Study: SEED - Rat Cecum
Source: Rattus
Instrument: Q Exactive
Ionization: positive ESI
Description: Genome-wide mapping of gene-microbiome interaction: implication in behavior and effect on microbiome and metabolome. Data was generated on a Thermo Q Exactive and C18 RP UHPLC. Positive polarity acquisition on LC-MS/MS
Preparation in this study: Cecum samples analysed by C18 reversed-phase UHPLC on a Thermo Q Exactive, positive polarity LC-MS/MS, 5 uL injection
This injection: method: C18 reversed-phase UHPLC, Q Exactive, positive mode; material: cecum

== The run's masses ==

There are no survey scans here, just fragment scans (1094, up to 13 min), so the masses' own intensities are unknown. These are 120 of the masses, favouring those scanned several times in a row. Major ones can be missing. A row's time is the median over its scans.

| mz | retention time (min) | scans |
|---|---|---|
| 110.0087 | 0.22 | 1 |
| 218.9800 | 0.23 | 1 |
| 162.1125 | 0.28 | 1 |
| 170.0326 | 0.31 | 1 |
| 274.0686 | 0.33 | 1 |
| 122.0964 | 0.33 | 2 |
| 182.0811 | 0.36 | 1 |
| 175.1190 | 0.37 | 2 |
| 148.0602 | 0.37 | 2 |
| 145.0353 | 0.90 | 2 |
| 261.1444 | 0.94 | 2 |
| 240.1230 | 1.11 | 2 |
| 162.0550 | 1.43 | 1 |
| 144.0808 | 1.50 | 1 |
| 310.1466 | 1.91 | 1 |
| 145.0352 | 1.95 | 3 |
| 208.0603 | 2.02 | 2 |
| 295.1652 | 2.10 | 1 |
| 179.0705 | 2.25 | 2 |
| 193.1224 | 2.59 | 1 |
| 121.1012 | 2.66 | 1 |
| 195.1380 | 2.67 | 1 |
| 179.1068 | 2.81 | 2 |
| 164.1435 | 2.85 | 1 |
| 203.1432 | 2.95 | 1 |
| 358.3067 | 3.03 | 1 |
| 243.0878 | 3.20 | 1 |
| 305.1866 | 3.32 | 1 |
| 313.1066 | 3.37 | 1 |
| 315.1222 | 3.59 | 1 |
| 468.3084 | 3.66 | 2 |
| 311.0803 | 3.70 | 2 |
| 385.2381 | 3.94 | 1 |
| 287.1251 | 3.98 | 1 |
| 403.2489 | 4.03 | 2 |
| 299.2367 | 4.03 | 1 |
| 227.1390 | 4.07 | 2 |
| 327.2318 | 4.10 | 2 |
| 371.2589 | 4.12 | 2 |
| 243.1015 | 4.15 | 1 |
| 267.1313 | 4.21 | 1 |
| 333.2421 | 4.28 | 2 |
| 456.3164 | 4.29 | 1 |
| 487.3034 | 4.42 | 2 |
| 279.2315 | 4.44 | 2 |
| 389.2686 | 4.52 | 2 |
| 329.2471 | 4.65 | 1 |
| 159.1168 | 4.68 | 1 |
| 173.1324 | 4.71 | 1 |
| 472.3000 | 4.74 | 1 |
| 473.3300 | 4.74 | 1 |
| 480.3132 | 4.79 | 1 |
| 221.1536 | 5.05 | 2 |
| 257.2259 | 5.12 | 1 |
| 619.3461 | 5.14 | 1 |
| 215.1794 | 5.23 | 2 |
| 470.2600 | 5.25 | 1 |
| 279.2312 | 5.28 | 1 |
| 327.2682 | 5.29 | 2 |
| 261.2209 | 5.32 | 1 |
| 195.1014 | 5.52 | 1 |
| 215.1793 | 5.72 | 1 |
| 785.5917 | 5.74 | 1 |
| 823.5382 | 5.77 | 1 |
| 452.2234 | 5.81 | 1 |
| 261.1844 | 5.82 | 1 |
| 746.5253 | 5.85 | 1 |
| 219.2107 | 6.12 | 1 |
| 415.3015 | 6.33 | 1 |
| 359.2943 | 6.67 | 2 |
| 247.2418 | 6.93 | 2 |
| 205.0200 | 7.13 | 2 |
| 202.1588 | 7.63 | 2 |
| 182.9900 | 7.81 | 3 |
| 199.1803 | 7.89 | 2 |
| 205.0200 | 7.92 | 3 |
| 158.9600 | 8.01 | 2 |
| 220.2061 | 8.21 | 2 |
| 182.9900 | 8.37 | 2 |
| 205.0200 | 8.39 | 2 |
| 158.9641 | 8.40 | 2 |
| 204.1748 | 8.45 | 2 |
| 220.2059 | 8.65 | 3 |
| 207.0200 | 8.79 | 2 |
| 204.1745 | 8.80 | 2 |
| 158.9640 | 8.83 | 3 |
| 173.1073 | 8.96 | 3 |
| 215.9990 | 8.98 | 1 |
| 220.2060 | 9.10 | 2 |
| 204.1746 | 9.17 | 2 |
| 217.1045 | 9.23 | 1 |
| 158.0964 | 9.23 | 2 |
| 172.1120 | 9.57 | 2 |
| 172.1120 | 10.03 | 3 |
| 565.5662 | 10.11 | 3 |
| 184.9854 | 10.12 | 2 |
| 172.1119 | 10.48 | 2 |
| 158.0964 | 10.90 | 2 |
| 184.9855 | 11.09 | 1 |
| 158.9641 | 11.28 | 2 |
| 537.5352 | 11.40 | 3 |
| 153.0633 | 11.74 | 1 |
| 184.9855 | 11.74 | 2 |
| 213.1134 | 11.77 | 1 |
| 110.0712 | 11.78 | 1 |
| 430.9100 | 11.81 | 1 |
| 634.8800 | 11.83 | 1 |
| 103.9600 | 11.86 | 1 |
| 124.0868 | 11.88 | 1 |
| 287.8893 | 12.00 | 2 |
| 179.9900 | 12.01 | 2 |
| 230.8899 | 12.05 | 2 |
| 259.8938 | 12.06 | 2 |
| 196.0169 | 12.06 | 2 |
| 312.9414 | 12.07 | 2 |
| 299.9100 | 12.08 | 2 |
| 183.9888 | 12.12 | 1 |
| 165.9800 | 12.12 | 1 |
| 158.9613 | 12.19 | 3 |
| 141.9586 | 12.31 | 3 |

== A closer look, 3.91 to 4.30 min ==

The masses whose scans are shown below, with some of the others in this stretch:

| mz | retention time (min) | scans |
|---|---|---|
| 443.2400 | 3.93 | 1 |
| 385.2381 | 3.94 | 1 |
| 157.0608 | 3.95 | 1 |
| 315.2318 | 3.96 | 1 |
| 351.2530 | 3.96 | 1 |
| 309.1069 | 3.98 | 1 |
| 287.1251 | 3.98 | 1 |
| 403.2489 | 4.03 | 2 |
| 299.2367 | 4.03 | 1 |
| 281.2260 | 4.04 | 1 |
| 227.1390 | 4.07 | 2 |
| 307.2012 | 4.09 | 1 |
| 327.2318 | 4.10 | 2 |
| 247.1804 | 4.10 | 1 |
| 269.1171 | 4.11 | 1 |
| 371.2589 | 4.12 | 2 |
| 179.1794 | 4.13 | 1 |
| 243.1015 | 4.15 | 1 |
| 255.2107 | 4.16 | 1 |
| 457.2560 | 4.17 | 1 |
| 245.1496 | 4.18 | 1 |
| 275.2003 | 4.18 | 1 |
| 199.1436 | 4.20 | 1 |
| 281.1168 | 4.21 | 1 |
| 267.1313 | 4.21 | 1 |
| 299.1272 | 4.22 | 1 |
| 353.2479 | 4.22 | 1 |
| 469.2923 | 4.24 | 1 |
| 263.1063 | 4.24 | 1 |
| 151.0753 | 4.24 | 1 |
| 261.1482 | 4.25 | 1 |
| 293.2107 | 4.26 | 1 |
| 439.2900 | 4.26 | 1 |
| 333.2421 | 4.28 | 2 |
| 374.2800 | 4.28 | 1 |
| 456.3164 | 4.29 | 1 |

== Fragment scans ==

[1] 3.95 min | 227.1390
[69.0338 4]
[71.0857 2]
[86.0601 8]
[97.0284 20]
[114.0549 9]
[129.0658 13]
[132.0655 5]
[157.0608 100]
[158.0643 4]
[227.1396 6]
C11H19N2O3+; most likely C11H18N2O3 as [M+H]+. No structure assigned. (p = 0.98). Likely class: Azolidines.
Peak formulas, by exact mass:
227.1396 = precursor
157.0608 = C6H9N2O3+ (loss of C5H10)
132.0655 = C5H10NO3+ (loss of C6H9N)
129.0658 = C5H9N2O2+ (loss of C6H10O)
114.0549 = C5H8NO2+
97.0284 = C5H5O2+
86.0601 = C4H8NO+
69.0338 = C4H5O+

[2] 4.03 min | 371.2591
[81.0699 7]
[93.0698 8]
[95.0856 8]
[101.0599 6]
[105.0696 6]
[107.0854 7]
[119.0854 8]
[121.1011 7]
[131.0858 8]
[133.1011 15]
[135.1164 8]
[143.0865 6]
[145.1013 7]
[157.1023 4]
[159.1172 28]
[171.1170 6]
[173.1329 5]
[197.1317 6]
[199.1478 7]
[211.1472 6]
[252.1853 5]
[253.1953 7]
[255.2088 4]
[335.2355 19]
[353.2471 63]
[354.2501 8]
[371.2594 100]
Level 3: related to the [M+H-2H2O]+ ion of Muricholic acid, CC(CCC(=O)O)C1CCC2C3C(O)C(O)C4CC(O)CCC4(C)C3CCC12C, with -H2 (-2.0157 Da). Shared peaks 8, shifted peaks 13. Ion formula C24H35O3+. The formula is firmer than the structure.
Peak formulas, by exact mass:
371.2594 = precursor
353.2471 = C24H33O2+ (loss of H2O)
253.1953 = C19H25+
211.1472 = C16H19+
199.1478 = C15H19+
197.1317 = C15H17+
173.1329 = C13H17+
171.1170 = C13H15+
159.1172 = C12H15+
145.1013 = C11H13+
135.1164 = C10H15+
133.1011 = C10H13+
131.0858 = C10H11+
121.1011 = C9H13+
119.0854 = C9H11+
107.0854 = C8H11+
105.0696 = C8H9+
101.0599 = C5H9O2+
95.0856 = C7H11+
93.0698 = C7H9+
81.0699 = C6H9+

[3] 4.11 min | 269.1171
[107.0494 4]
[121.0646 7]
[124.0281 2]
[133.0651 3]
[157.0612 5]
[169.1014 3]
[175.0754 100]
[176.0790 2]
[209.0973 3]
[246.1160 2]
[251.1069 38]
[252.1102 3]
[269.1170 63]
Ion formula C17H17O3+; adduct and structure open. (p = 1.00).
Peak formulas, by exact mass:
269.1170 = precursor
251.1069 = C17H15O2+ (loss of H2O)
175.0754 = C11H11O2+ (loss of C6H6O)
121.0646 = C8H9O+
107.0494 = C7H7O+

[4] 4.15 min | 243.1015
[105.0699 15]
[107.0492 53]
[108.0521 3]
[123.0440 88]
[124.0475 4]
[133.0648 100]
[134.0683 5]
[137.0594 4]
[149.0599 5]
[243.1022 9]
[M+H]+ of Equol (C15H14O3); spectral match. C1Oc2cc(O)ccc2CC1c1ccc(O)cc1 No standard was run, so an isomer is possible. Compound class: Isoflavonoids.
Peak formulas, by exact mass:
243.1022 = precursor
149.0599 = C9H9O2+ (loss of C6H6O)
137.0594 = C8H9O2+
133.0648 = C9H9O+
123.0440 = C7H7O2+
107.0492 = C7H7O+ hydroxybenzyl
105.0699 = C8H9+

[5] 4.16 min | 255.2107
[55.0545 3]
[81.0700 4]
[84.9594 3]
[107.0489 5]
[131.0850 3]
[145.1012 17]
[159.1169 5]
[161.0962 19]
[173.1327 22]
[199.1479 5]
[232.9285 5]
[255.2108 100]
Ion formula C19H27+; adduct and structure open. (p = 0.95).
Possible structures for C19H30O2 [M+H-2H2O]+ (probability):
0.10 Androsterone, CC12CCC3C(CCC4CC(O)CCC43C)C1CCC2=O
0.07 CC12C=CCC1C1C(O)CC3CC(O)CCC3(C)C1CC2
0.83 none of these
Peak formulas, by exact mass:
255.2108 = precursor
199.1479 = C15H19+ (loss of C4H8)
173.1327 = C13H17+ (loss of C6H10)
159.1169 = C12H15+ (loss of C7H12)
145.1012 = C11H13+
131.0850 = C10H11+
81.0700 = C6H9+
55.0545 = C4H7+

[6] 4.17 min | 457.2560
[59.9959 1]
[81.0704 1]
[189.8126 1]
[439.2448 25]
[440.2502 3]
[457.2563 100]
C25H38NaO6+; most likely C25H38O6 as [M+Na]+. No structure assigned. (p = 0.91). Likely class: Prenol lipids.
Peak formulas, by exact mass:
457.2563 = precursor
439.2448 = C25H36NaO5+ (loss of H2O)
81.0704 = C6H9+

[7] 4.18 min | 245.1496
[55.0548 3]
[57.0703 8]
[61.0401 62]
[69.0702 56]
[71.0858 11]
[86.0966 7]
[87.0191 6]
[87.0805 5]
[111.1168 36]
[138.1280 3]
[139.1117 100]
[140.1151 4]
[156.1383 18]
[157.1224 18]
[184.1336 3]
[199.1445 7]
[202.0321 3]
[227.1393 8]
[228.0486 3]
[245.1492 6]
Tentatively 2-(carbamoylcarbamoyl)-2-ethyl-3-methylhexanoic acid, CCCC(C)C(CC)(C(=O)O)C(=O)NC(N)=O (C11H20N2O4, [M+H]+). (p = 0.67). Likely class: Carboxylic acids and derivatives.
Possible structures for C11H20N2O4 [M+H]+ (probability):
0.67 2-(carbamoylcarbamoyl)-2-ethyl-3-methylhexanoic acid, CCCC(C)C(CC)(C(=O)O)C(=O)NC(N)=O
0.33 none of these
Peak formulas, by exact mass:
245.1492 = precursor
227.1393 = C11H19N2O3+ (loss of H2O)
199.1445 = C10H19N2O2+ (loss of CH2O2)
157.1224 = C9H17O2+ (loss of C2H4N2O2)
156.1383 = C9H18NO+ (loss of C2H3NO3)
139.1117 = C9H15O+
111.1168 = C8H15+
87.0805 = C5H11O+
87.0191 = C2H3N2O2+
86.0966 = C5H12N+
71.0858 = C5H11+
69.0702 = C5H9+
57.0703 = C4H9+

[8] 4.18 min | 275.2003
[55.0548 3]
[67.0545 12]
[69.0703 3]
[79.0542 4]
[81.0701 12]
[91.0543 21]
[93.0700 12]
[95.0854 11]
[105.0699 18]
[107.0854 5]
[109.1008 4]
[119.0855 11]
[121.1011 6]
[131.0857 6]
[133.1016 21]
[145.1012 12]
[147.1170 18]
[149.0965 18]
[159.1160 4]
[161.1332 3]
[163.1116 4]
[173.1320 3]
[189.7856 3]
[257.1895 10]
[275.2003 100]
Ion formula C18H27O2+; adduct and structure open. (p = 1.00). Likely class: Fatty Acyls.
Peak formulas, by exact mass:
275.2003 = precursor
257.1895 = C18H25O+ (loss of H2O)
173.1320 = C13H17+
163.1116 = C11H15O+
161.1332 = C12H17+
159.1160 = C12H15+
149.0965 = C10H13O+
147.1170 = C11H15+
145.1012 = C11H13+
133.1016 = C10H13+
131.0857 = C10H11+
121.1011 = C9H13+
119.0855 = C9H11+
109.1008 = C8H13+
107.0854 = C8H11+
105.0699 = C8H9+
95.0854 = C7H11+
93.0700 = C7H9+
91.0543 = C7H7+
81.0701 = C6H9+
79.0542 = C6H7+
69.0703 = C5H9+
67.0545 = C5H7+
55.0548 = C4H7+

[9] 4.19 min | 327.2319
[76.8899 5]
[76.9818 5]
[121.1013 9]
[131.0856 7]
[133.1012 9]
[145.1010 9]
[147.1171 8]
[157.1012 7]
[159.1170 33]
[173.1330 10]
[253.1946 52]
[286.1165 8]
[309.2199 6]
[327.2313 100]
Ion formula C22H31O2+; adduct and structure open. (p = 1.00). Likely class: Steroids and steroid derivatives.
Peak formulas, by exact mass:
327.2313 = precursor
253.1946 = C19H25+ (loss of C3H6O2)
173.1330 = C13H17+
159.1170 = C12H15+
157.1012 = C12H13+
147.1171 = C11H15+
145.1010 = C11H13+
133.1012 = C10H13+
131.0856 = C10H11+
121.1013 = C9H13+

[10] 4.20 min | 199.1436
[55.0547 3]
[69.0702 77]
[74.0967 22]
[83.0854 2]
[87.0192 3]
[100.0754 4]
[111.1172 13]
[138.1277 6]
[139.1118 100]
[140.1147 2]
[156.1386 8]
C10H19N2O2+; most likely C10H18N2O2 as [M+H]+. No structure assigned. (p = 0.96).
Possible structures for C10H18N2O2 [M+H]+ (probability):
0.09 N-carbamoyl-2-ethylideneheptanamide, CC=C(CCCCC)C(=O)NC(N)=O
0.09 2-amino-5-hexyl-5-methyl-1,3-oxazol-4-one, CCCCCCC1(C)OC(N)=NC1=O
0.82 none of these
Peak formulas, by exact mass:
156.1386 = C9H18NO+ (loss of HNCO)
139.1118 = C9H15O+ (loss of CH4N2O)
138.1277 = C9H16N+ (loss of CH3NO2)
111.1172 = C8H15+ (loss of C2H4N2O2)
74.0967 = C4H12N+
69.0702 = C5H9+

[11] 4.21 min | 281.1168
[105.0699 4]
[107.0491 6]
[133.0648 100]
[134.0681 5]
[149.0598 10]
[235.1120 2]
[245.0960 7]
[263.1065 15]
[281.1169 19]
Ion formula C18H17O3+; adduct and structure open. (p = 0.98). Likely class: Furanoid lignans.
Peak formulas, by exact mass:
281.1169 = precursor
263.1065 = C18H15O2+ (loss of H2O)
245.0960 = C18H13O+ (loss of 2 H2O)
149.0598 = C9H9O2+
133.0648 = C9H9O+
107.0491 = C7H7O+
105.0699 = C8H9+

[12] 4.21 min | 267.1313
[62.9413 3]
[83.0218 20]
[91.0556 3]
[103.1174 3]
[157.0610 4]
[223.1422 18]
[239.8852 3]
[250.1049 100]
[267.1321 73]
Elutes with scan 7, and the two masses fit one molecule, C11H20N2O4, as [M+H]+ there and [M+Na]+ here. The ion is then C11H20N2NaO4+.
Possible structures for C11H20N2O4 [M+Na]+ (probability):
0.25 2-(carbamoylcarbamoyl)-2-ethyl-3-methylhexanoic acid, CCCC(C)C(CC)(C(=O)O)C(=O)NC(N)=O
0.75 none of these
Peak formulas, by exact mass:
267.1321 = precursor
250.1049 = C11H17NNaO4+ (loss of NH3)
223.1422 = C10H20N2NaO2+ (loss of CO2)
157.0610 = C6H9N2O3+

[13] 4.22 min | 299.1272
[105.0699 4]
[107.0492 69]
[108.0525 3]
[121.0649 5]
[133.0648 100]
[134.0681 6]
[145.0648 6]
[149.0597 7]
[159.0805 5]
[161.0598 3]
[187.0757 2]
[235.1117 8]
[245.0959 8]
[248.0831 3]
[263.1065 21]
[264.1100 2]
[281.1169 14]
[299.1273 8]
Neutral formula C18H18O4 ([M+H]+); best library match Enterolactone, SMILES O=C1OCC(Cc2cccc(O)c2)C1Cc1cccc(O)c1. Compound class: Lignans, neolignans and related compounds > Furanoid lignans.
Peak formulas, by exact mass:
299.1273 = precursor
281.1169 = C18H17O3+ (loss of H2O)
263.1065 = C18H15O2+ (loss of 2 H2O)
245.0959 = C18H13O+ (loss of 3 H2O)
235.1117 = C17H15O+ (loss of CH2O2 + H2O)
187.0757 = C12H11O2+
161.0598 = C10H9O2+
159.0805 = C11H11O+
149.0597 = C9H9O2+
145.0648 = C10H9O+
133.0648 = C9H9O+
121.0649 = C8H9O+
107.0492 = C7H7O+
105.0699 = C8H9+

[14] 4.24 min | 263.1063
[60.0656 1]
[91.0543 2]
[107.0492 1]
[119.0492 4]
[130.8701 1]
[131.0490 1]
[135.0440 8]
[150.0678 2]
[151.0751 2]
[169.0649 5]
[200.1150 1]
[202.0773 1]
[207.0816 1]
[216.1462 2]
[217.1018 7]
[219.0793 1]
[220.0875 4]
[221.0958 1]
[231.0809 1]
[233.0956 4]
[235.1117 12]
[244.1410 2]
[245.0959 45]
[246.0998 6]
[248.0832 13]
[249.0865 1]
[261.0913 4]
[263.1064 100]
Elutes with scan 13, and the two masses fit one molecule, C18H18O4, as [M+H]+ there and [M+H-2H2O]+ here. That would make the ion C18H15O2+.
Peak formulas, by exact mass:
263.1064 = precursor
248.0832 = C17H12O2+•
245.0959 = C18H13O+ (loss of H2O)
235.1117 = C17H15O+ (loss of CO)
233.0956 = C17H13O+ (loss of CH2O)
217.1018 = C17H13+ (loss of CH2O2)
169.0649 = C12H9O+ (loss of C6H6O)
135.0440 = C8H7O2+
119.0492 = C8H7O+
91.0543 = C7H7+

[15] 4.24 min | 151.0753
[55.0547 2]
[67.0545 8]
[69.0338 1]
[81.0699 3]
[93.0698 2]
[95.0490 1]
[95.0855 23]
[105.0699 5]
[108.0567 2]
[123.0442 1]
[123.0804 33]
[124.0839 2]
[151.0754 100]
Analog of 4-Methylcatechol (Cc1ccc(O)c(O)c1); mass difference +26.0157, +C2H2. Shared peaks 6, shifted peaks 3. Ion C9H11O2+, neutral C9H10O2. Suggests C2H2 more (two carbons and a double bond). The link is tentative.
Peak formulas, by exact mass:
151.0754 = precursor
123.0804 = C8H11O+ (loss of CO)
105.0699 = C8H9+ (loss of CH2O2)
95.0855 = C7H11+ (loss of C2O2)
95.0490 = C6H7O+ (loss of C3H4O)
93.0698 = C7H9+ (loss of C2H2O2)
81.0699 = C6H9+ (loss of C3H2O2)
69.0338 = C4H5O+ (loss of C5H6O)
67.0545 = C5H7+ (loss of C4H4O2)
55.0547 = C4H7+ (loss of C5H4O2)

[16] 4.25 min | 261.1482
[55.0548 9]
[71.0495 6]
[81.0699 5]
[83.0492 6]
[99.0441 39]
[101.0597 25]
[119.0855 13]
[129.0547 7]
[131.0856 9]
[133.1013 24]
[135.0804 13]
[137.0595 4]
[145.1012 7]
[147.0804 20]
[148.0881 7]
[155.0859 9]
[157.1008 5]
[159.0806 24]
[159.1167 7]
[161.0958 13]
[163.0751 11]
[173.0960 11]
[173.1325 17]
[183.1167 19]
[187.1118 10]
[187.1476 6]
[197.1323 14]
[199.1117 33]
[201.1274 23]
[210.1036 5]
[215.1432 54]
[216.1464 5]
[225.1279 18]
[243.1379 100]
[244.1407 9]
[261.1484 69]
C16H21O3+; most likely C16H20O3 as [M+H]+. No structure assigned. (p = 0.81).
Possible structures (probability):
0.07 CC(O)C=CC1C=CC(=O)C1=CCCCCCC(=O)O as [M+H-H2O]+
0.05 CC=CCC1C=CC(=O)C1=CCC1CCCC(=O)O1 as [M+H]+
0.88 none of these
Peak formulas, by exact mass:
261.1484 = precursor
243.1379 = C16H19O2+ (loss of H2O)
225.1279 = C16H17O+ (loss of 2 H2O)
215.1432 = C15H19O+ (loss of CH2O2)
201.1274 = C14H17O+ (loss of C2H4O2)
199.1117 = C14H15O+ (loss of C2H6O2)
197.1323 = C15H17+ (loss of CH2O2 + H2O)
187.1476 = C14H19+ (loss of C2H2O3)
187.1118 = C13H15O+ (loss of C3H6O2)
183.1167 = C14H15+ (loss of C2H6O3)
173.1325 = C13H17+ (loss of C3H4O3)
173.0960 = C12H13O+ (loss of C4H8O2)
163.0751 = C10H11O2+ (loss of C6H10O)
161.0958 = C11H13O+
159.1167 = C12H15+
159.0806 = C11H11O+
157.1008 = C12H13+
155.0859 = C12H11+
147.0804 = C10H11O+
145.1012 = C11H13+
137.0595 = C8H9O2+
135.0804 = C9H11O+
133.1013 = C10H13+
131.0856 = C10H11+
129.0547 = C6H9O3+
119.0855 = C9H11+
101.0597 = C5H9O2+
99.0441 = C5H7O2+
83.0492 = C5H7O+
81.0699 = C6H9+
71.0495 = C4H7O+
55.0548 = C4H7+

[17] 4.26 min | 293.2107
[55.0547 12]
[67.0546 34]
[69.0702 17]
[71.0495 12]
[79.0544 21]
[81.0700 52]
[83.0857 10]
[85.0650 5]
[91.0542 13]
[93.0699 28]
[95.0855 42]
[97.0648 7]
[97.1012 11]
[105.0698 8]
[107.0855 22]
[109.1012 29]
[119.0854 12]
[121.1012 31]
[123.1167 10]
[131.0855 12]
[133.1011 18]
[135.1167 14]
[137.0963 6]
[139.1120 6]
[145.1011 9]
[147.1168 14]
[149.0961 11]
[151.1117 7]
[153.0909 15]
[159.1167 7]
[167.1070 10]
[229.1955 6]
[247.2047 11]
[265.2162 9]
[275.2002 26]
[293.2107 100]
Ion formula C18H29O3+; adduct and structure open. (p = 1.00). Likely class: Fatty Acyls.
Peak formulas, by exact mass:
293.2107 = precursor
275.2002 = C18H27O2+ (loss of H2O)
265.2162 = C17H29O2+ (loss of CO)
247.2047 = C17H27O+ (loss of CH2O2)
229.1955 = C17H25+ (loss of CH2O2 + H2O)
167.1070 = C10H15O2+
159.1167 = C12H15+
153.0909 = C9H13O2+
151.1117 = C10H15O+
149.0961 = C10H13O+
147.1168 = C11H15+
145.1011 = C11H13+
139.1120 = C9H15O+
137.0963 = C9H13O+
135.1167 = C10H15+
133.1011 = C10H13+
131.0855 = C10H11+
123.1167 = C9H15+
121.1012 = C9H13+
119.0854 = C9H11+
109.1012 = C8H13+
107.0855 = C8H11+
105.0698 = C8H9+
97.1012 = C7H13+
97.0648 = C6H9O+
95.0855 = C7H11+
93.0699 = C7H9+
91.0542 = C7H7+
85.0650 = C5H9O+
83.0857 = C6H11+
81.0700 = C6H9+
79.0544 = C6H7+
71.0495 = C4H7O+
69.0702 = C5H9+
67.0546 = C5H7+
55.0547 = C4H7+

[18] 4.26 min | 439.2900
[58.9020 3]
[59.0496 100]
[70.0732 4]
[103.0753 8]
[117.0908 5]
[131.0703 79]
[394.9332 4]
C21H43O9+; most likely C21H42O9 as [M+H]+. No structure assigned. (p = 0.98). Likely class: Organooxygen compounds.
Possible structures for C21H42O9 [M+H]+ (probability):
0.17 CC(O)COC(C)COC(C)COC(C)COC(C)COC(C)COC(C)C(=O)O (in silico)
0.08 CC(O)COC(C)COC(C)COC(C)COC(C)COC(C)COCCC(=O)O
0.75 none of these
Peak formulas, by exact mass:
131.0703 = C6H11O3+
117.0908 = C6H13O2+
103.0753 = C5H11O2+
59.0496 = C3H7O+

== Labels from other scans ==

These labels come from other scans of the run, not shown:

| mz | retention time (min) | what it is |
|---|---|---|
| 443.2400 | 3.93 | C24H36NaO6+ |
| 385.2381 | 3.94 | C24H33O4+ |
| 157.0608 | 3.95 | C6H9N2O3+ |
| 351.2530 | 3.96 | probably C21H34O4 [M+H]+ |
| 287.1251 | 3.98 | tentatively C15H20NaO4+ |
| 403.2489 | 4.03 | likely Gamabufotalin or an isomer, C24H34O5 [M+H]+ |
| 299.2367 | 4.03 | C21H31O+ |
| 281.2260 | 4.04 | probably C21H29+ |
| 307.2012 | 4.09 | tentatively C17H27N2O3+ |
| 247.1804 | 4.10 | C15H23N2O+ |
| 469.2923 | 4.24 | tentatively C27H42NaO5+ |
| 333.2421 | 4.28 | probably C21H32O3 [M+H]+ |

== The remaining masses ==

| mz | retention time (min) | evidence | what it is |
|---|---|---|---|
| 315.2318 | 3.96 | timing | probably [M+H-2H2O]+ of the molecule that gives 351.2530 (C21H34O4) |
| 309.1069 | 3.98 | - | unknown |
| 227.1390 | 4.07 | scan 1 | probably C11H18N2O3 [M+H]+ |
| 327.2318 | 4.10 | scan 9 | C22H31O2+ |
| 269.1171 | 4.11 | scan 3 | C17H17O3+ |
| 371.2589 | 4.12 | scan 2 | C24H35O3+ |
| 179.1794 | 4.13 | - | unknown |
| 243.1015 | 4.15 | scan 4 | putatively Equol, C15H14O3 [M+H]+ |
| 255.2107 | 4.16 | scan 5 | C19H27+ |
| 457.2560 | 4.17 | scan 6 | probably C25H38O6 [M+Na]+ |
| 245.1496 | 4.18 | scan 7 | tentatively 2-(carbamoylcarbamoyl)-2-ethyl-3-methylhexanoic acid, C11H20N2O4 [M+H]+ |
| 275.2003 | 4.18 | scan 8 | C18H27O2+ |
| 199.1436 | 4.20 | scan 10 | probably C10H18N2O2 [M+H]+ |
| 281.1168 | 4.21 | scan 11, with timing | probably [M+H-H2O]+ of the molecule that gives 299.1272 (putatively Enterolactone) |
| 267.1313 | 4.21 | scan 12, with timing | probably [M+Na]+ of the molecule that gives 245.1496 (C11H20N2O4) |
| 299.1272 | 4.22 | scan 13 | putatively Enterolactone, C18H18O4 [M+H]+ |
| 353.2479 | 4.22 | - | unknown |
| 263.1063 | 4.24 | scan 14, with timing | probably [M+H-2H2O]+ of the molecule that gives 299.1272 (putatively Enterolactone) |
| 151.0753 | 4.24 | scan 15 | C9H11O2+ |
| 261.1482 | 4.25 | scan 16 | probably C16H20O3 [M+H]+ |
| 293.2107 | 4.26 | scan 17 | C18H29O3+ |
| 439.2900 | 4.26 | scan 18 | probably C21H42O9 [M+H]+ |
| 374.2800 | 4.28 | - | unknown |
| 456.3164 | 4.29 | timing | probably [M+NH4]+ of the molecule that gives 439.2900 (C21H42O9) |

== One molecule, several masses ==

- At 3.96 min, 2 masses probably come from one molecule, C21H34O4: 351.2530 [M+H]+ and 315.2318 [M+H-2H2O]+.
- At 4.18 min, 2 masses probably come from one molecule, tentatively 2-(carbamoylcarbamoyl)-2-ethyl-3-methylhexanoic acid (C11H20N2O4): 245.1496 [M+H]+ and 267.1313 [M+Na]+.
- At 4.22 min, 3 masses probably come from one molecule, putatively Enterolactone (C18H18O4): 299.1272 [M+H]+, 281.1168 [M+H-H2O]+ and 263.1063 [M+H-2H2O]+.
- At 4.26 min, 2 masses probably come from one molecule, C21H42O9: 439.2900 [M+H]+ and 456.3164 [M+NH4]+.